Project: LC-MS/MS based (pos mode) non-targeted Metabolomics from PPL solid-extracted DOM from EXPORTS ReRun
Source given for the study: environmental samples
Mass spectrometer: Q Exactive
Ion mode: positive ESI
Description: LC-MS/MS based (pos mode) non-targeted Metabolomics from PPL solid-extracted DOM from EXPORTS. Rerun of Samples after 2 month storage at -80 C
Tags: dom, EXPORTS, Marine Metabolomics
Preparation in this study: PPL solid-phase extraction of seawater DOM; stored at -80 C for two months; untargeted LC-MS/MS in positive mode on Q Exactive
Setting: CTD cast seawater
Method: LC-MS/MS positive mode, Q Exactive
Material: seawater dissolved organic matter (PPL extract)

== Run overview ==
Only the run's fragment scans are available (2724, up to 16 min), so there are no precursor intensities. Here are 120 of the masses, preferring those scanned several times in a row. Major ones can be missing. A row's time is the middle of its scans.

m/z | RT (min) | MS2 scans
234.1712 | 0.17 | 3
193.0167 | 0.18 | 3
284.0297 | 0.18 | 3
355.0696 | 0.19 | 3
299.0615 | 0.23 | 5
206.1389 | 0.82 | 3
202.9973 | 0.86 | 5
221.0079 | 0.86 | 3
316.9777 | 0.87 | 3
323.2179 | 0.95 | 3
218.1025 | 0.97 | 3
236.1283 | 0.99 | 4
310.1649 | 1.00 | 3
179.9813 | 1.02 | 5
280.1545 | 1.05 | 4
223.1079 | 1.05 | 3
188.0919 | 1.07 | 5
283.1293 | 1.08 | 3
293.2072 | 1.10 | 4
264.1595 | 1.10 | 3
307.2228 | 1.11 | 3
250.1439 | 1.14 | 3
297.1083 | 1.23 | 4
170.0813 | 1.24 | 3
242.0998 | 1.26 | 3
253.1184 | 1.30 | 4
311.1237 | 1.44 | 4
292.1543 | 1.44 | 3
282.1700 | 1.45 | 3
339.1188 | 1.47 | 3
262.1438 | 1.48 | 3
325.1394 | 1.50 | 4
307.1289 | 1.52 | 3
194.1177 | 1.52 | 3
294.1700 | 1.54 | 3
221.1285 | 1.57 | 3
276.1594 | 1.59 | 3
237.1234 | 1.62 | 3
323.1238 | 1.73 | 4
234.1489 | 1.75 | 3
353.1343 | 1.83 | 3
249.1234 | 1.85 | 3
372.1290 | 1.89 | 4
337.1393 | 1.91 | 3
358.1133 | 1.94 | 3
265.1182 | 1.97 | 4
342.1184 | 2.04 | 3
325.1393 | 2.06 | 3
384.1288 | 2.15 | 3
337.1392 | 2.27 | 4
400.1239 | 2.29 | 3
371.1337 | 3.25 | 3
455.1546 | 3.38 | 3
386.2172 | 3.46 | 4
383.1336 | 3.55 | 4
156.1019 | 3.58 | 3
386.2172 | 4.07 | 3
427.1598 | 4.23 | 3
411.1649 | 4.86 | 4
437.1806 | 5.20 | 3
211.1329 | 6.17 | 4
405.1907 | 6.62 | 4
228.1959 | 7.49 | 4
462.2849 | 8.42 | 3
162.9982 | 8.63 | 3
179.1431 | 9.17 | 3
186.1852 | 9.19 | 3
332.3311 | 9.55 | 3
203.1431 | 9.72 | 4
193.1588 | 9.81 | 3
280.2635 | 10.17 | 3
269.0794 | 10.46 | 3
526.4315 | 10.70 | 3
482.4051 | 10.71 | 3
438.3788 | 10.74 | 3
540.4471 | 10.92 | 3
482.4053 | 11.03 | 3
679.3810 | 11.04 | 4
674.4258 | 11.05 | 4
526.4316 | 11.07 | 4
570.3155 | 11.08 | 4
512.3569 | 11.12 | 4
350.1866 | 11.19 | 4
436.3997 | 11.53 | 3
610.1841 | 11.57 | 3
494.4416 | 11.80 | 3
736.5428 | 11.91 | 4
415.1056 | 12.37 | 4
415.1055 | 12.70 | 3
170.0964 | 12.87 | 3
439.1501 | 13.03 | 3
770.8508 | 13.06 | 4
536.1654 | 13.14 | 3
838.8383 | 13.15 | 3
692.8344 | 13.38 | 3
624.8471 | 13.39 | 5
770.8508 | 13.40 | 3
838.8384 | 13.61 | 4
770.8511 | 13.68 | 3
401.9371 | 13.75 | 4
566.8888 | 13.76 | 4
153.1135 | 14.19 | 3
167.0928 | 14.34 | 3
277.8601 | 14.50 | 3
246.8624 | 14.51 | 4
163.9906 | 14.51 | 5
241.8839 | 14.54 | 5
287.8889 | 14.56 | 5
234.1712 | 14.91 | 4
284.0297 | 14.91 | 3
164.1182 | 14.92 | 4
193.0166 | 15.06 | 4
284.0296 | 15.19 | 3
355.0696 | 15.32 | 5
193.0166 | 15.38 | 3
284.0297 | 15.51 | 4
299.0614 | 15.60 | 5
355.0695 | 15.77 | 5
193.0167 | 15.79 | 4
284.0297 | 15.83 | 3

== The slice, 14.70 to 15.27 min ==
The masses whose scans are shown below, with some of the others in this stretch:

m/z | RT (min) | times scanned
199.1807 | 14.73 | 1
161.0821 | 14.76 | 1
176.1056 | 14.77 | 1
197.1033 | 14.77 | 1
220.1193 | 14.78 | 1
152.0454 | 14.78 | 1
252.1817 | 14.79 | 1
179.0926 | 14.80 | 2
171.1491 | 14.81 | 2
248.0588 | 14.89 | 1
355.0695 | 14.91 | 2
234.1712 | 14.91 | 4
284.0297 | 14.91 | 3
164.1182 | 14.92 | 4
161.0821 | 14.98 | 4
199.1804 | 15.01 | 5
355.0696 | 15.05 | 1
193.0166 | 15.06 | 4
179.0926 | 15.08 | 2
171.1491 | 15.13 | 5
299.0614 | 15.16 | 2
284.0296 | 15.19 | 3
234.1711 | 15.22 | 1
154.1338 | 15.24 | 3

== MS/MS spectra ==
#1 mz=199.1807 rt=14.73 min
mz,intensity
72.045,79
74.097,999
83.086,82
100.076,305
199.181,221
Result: C11H23N2O+; most likely C11H22N2O as [M+H]+. No structure assigned.
Possible structures for C11H22N2O [M+H]+ (probability):
- 20% 3-cyclohexyl-1,1-diethylurea, CCN(CC)C(=O)NC1CCCCC1
- 80% not listed
Assigned peaks:
- 72.045 C3H6NO+
- 74.097 C4H12N+
- 83.086 C6H11+
- 100.076 C5H10NO+
- 199.181 precursor

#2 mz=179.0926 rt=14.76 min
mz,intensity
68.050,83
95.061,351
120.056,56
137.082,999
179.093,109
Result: Composition C8H11N4O+; not identified further.
Assigned peaks:
- 68.050 C4H6N+
- 95.061 C5H7N2+
- 120.056 C6H6N3+
- 137.082 C6H9N4+
- 179.093 precursor

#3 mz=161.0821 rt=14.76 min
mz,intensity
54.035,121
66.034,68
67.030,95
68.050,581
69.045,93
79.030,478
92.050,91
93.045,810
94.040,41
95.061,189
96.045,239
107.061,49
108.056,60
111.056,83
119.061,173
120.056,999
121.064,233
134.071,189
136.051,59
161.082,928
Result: Composition C8H9N4+; not identified further.
Assigned peaks:
- 54.035 C3H4N+
- 66.034 C4H4N+
- 67.030 C3H3N2+
- 68.050 C4H6N+
- 69.045 C3H5N2+
- 79.030 C4H3N2+
- 92.050 C6H6N+
- 93.045 C5H5N2+
- 94.040 C4H4N3+
- 95.061 C5H7N2+
- 107.061 C6H7N2+
- 108.056 C5H6N3+
- 119.061 C7H7N2+
- 120.056 C6H6N3+
- 121.064 C6H7N3+•
- 134.071 C7H8N3+
- 161.082 precursor

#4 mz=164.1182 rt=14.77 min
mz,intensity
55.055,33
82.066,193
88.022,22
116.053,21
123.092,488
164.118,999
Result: Composition C9H14N3+; not identified further.
Assigned peaks:
- 55.055 C4H7+
- 82.066 C5H8N+
- 123.092 C7H11N2+
- 164.118 precursor

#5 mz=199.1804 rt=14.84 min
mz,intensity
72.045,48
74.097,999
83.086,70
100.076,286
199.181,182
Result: C11H23N2O+; most likely C11H22N2O as [M+H]+. No structure assigned. Likely class: Organic carbonic acids and derivatives.
Possible structures for C11H22N2O [M+H]+ (probability):
- 20% 3-cyclohexyl-1,1-diethylurea, CCN(CC)C(=O)NC1CCCCC1
- 80% not listed
Assigned peaks:
- 72.045 C3H6NO+
- 74.097 C4H12N+
- 83.086 C6H11+
- 100.076 C5H10NO+
- 199.181 precursor

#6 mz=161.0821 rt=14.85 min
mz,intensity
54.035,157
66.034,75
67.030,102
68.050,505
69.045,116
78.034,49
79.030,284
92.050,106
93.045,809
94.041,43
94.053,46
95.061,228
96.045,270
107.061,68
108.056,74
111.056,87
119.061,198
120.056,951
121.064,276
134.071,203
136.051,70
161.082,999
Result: Composition C8H9N4+; not identified further.
Assigned peaks:
- 54.035 C3H4N+
- 66.034 C4H4N+
- 67.030 C3H3N2+
- 68.050 C4H6N+
- 69.045 C3H5N2+
- 78.034 C5H4N+
- 79.030 C4H3N2+
- 92.050 C6H6N+
- 93.045 C5H5N2+
- 94.041 C4H4N3+
- 95.061 C5H7N2+
- 107.061 C6H7N2+
- 108.056 C5H6N3+
- 119.061 C7H7N2+
- 120.056 C6H6N3+
- 121.064 C6H7N3+•
- 134.071 C7H8N3+
- 161.082 precursor

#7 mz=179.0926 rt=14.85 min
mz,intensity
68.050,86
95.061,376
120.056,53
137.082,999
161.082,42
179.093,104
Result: Composition C8H11N4O+; not identified further.
Assigned peaks:
- 68.050 C4H6N+
- 95.061 C5H7N2+
- 120.056 C6H6N3+
- 137.082 C6H9N4+
- 161.082 C8H9N4+
- 179.093 precursor

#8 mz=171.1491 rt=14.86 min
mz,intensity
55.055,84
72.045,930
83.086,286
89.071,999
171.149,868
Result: C9H19N2O+; most likely C9H18N2O as [M+H]+. No structure assigned.
Possible structures for C9H18N2O [M+H]+ (probability):
- 19% 3-Cyclohexyl-1,1-dimethylurea, CN(C)C(=O)NC1CCCCC1
- 81% not listed
Assigned peaks:
- 55.055 C4H7+
- 72.045 C3H6NO+
- 83.086 C6H11+
- 89.071 C3H9N2O+
- 171.149 precursor

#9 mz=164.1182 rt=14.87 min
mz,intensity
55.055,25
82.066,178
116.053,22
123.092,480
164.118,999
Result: Composition C9H14N3+; not identified further.
Assigned peaks:
- 55.055 C4H7+
- 82.066 C5H8N+
- 123.092 C7H11N2+
- 164.118 precursor

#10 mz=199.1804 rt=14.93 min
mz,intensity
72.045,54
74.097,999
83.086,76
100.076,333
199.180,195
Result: C11H23N2O+; most likely C11H22N2O as [M+H]+. No structure assigned.
Possible structures for C11H22N2O [M+H]+ (probability):
- 20% 3-cyclohexyl-1,1-diethylurea, CCN(CC)C(=O)NC1CCCCC1
- 80% not listed
Assigned peaks:
- 72.045 C3H6NO+
- 74.097 C4H12N+
- 83.086 C6H11+
- 100.076 C5H10NO+
- 199.180 precursor

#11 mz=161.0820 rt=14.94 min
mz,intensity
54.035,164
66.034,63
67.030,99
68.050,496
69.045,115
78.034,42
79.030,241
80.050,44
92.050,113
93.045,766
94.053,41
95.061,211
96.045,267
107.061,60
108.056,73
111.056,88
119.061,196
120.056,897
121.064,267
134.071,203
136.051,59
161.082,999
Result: Composition C8H9N4+; not identified further.
Assigned peaks:
- 54.035 C3H4N+
- 66.034 C4H4N+
- 67.030 C3H3N2+
- 68.050 C4H6N+
- 69.045 C3H5N2+
- 78.034 C5H4N+
- 79.030 C4H3N2+
- 80.050 C5H6N+
- 92.050 C6H6N+
- 93.045 C5H5N2+
- 95.061 C5H7N2+
- 107.061 C6H7N2+
- 108.056 C5H6N3+
- 119.061 C7H7N2+
- 120.056 C6H6N3+
- 121.064 C6H7N3+•
- 134.071 C7H8N3+
- 161.082 precursor

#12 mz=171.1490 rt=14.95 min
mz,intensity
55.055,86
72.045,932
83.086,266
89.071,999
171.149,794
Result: C9H19N2O+; most likely C9H18N2O as [M+H]+. No structure assigned.
Possible structures for C9H18N2O [M+H]+ (probability):
- 19% 3-Cyclohexyl-1,1-dimethylurea, CN(C)C(=O)NC1CCCCC1
- 81% not listed
Assigned peaks:
- 55.055 C4H7+
- 72.045 C3H6NO+
- 83.086 C6H11+
- 89.071 C3H9N2O+
- 171.149 precursor

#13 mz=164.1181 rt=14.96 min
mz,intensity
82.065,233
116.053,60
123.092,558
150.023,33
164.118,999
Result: Composition C9H14N3+; not identified further.
Assigned peaks:
- 82.065 C5H8N+
- 123.092 C7H11N2+
- 164.118 precursor

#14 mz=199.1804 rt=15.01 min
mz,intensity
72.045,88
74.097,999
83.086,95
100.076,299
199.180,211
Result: C11H23N2O+; most likely C11H22N2O as [M+H]+. No structure assigned.
Possible structures for C11H22N2O [M+H]+ (probability):
- 20% 3-cyclohexyl-1,1-diethylurea, CCN(CC)C(=O)NC1CCCCC1
- 80% not listed
Assigned peaks:
- 72.045 C3H6NO+
- 74.097 C4H12N+
- 83.086 C6H11+
- 100.076 C5H10NO+
- 199.180 precursor

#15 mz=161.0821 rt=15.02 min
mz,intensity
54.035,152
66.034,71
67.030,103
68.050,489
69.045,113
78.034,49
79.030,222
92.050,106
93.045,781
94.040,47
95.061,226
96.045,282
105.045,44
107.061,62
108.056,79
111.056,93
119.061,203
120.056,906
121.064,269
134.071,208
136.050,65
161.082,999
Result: Composition C8H9N4+; not identified further.
Assigned peaks:
- 54.035 C3H4N+
- 66.034 C4H4N+
- 67.030 C3H3N2+
- 68.050 C4H6N+
- 69.045 C3H5N2+
- 78.034 C5H4N+
- 79.030 C4H3N2+
- 92.050 C6H6N+
- 93.045 C5H5N2+
- 94.040 C4H4N3+
- 95.061 C5H7N2+
- 105.045 C6H5N2+
- 107.061 C6H7N2+
- 108.056 C5H6N3+
- 119.061 C7H7N2+
- 120.056 C6H6N3+
- 121.064 C6H7N3+•
- 134.071 C7H8N3+
- 161.082 precursor

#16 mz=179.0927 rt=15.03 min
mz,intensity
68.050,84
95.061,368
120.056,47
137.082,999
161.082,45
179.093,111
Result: Composition C8H11N4O+; not identified further.
Assigned peaks:
- 68.050 C4H6N+
- 95.061 C5H7N2+
- 120.056 C6H6N3+
- 137.082 C6H9N4+
- 161.082 C8H9N4+
- 179.093 precursor

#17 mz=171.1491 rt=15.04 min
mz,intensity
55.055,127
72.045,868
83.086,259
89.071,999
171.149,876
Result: C9H19N2O+; most likely C9H18N2O as [M+H]+. No structure assigned.
Possible structures for C9H18N2O [M+H]+ (probability):
- 19% 3-Cyclohexyl-1,1-dimethylurea, CN(C)C(=O)NC1CCCCC1
- 81% not listed
Assigned peaks:
- 55.055 C4H7+
- 72.045 C3H6NO+
- 83.086 C6H11+
- 89.071 C3H9N2O+
- 171.149 precursor

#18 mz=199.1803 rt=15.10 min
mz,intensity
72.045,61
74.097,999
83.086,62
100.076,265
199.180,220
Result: C11H23N2O+; most likely C11H22N2O as [M+H]+. No structure assigned.
Possible structures for C11H22N2O [M+H]+ (probability):
- 20% 3-cyclohexyl-1,1-diethylurea, CCN(CC)C(=O)NC1CCCCC1
- 80% not listed
Assigned peaks:
- 72.045 C3H6NO+
- 74.097 C4H12N+
- 83.086 C6H11+
- 100.076 C5H10NO+
- 199.180 precursor

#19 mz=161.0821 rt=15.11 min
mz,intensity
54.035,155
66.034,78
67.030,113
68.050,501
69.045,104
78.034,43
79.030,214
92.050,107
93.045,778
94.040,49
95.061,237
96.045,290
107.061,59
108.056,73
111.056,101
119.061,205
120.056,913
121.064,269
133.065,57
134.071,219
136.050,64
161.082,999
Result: Composition C8H9N4+; not identified further.
Assigned peaks:
- 54.035 C3H4N+
- 66.034 C4H4N+
- 67.030 C3H3N2+
- 68.050 C4H6N+
- 69.045 C3H5N2+
- 78.034 C5H4N+
- 79.030 C4H3N2+
- 92.050 C6H6N+
- 93.045 C5H5N2+
- 94.040 C4H4N3+
- 95.061 C5H7N2+
- 107.061 C6H7N2+
- 108.056 C5H6N3+
- 119.061 C7H7N2+
- 120.056 C6H6N3+
- 121.064 C6H7N3+•
- 134.071 C7H8N3+
- 161.082 precursor

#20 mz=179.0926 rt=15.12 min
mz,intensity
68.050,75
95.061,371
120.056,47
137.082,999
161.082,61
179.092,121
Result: Composition C8H11N4O+; not identified further.
Assigned peaks:
- 68.050 C4H6N+
- 95.061 C5H7N2+
- 120.056 C6H6N3+
- 137.082 C6H9N4+
- 161.082 C8H9N4+
- 179.092 precursor

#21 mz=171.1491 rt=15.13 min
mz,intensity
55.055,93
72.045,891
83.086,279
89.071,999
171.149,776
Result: C9H19N2O+; most likely C9H18N2O as [M+H]+. No structure assigned.
Possible structures for C9H18N2O [M+H]+ (probability):
- 19% 3-Cyclohexyl-1,1-dimethylurea, CN(C)C(=O)NC1CCCCC1
- 81% not listed
Assigned peaks:
- 55.055 C4H7+
- 72.045 C3H6NO+
- 83.086 C6H11+
- 89.071 C3H9N2O+
- 171.149 precursor

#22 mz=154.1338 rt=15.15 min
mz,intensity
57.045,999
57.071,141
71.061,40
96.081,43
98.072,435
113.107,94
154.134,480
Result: C8H16N3+; most likely C8H15N3 as [M+H]+. No structure assigned.
Assigned peaks:
- 57.045 C2H5N2+
- 57.071 C4H9+
- 71.061 C3H7N2+
- 96.081 C6H10N+
- 98.072 C4H8N3+
- 113.107 C6H13N2+
- 154.134 precursor

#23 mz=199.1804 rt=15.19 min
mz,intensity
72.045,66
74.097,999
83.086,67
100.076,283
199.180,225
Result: C11H23N2O+; most likely C11H22N2O as [M+H]+. No structure assigned.
Possible structures for C11H22N2O [M+H]+ (probability):
- 20% 3-cyclohexyl-1,1-diethylurea, CCN(CC)C(=O)NC1CCCCC1
- 80% not listed
Assigned peaks:
- 72.045 C3H6NO+
- 74.097 C4H12N+
- 83.086 C6H11+
- 100.076 C5H10NO+
- 199.180 precursor

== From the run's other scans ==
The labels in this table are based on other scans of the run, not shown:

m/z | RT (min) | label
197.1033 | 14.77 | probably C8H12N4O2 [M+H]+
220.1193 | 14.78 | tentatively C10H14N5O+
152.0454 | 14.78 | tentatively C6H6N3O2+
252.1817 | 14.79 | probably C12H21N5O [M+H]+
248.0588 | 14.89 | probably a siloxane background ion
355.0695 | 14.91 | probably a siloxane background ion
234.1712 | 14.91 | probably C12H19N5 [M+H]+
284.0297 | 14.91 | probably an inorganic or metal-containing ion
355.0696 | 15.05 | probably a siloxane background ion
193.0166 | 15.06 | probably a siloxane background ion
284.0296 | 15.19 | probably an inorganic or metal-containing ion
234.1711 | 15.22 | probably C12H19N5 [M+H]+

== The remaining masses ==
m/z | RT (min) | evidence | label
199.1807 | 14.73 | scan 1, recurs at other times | probably C11H22N2O [M+H]+ (perhaps background, or a peak's tail)
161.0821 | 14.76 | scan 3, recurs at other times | C8H9N4+ (perhaps background, or a peak's tail)
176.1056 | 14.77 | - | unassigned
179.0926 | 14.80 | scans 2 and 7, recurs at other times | C8H11N4O+ (perhaps background, or a peak's tail)
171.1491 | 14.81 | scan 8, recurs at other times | probably C9H18N2O [M+H]+ (perhaps background, or a peak's tail)
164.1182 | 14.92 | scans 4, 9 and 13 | C9H14N3+
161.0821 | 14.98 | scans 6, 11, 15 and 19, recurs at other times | C8H9N4+ (perhaps background, or a peak's tail)
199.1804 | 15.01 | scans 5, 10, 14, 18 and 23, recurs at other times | probably C11H22N2O [M+H]+ (perhaps background, or a peak's tail)
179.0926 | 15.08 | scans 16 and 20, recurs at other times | C8H11N4O+ (perhaps background, or a peak's tail)
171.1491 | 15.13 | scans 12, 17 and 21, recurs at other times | probably C9H18N2O [M+H]+ (perhaps background, or a peak's tail)
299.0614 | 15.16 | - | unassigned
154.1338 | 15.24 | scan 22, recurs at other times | probably C8H15N3 [M+H]+ (perhaps background, or a peak's tail)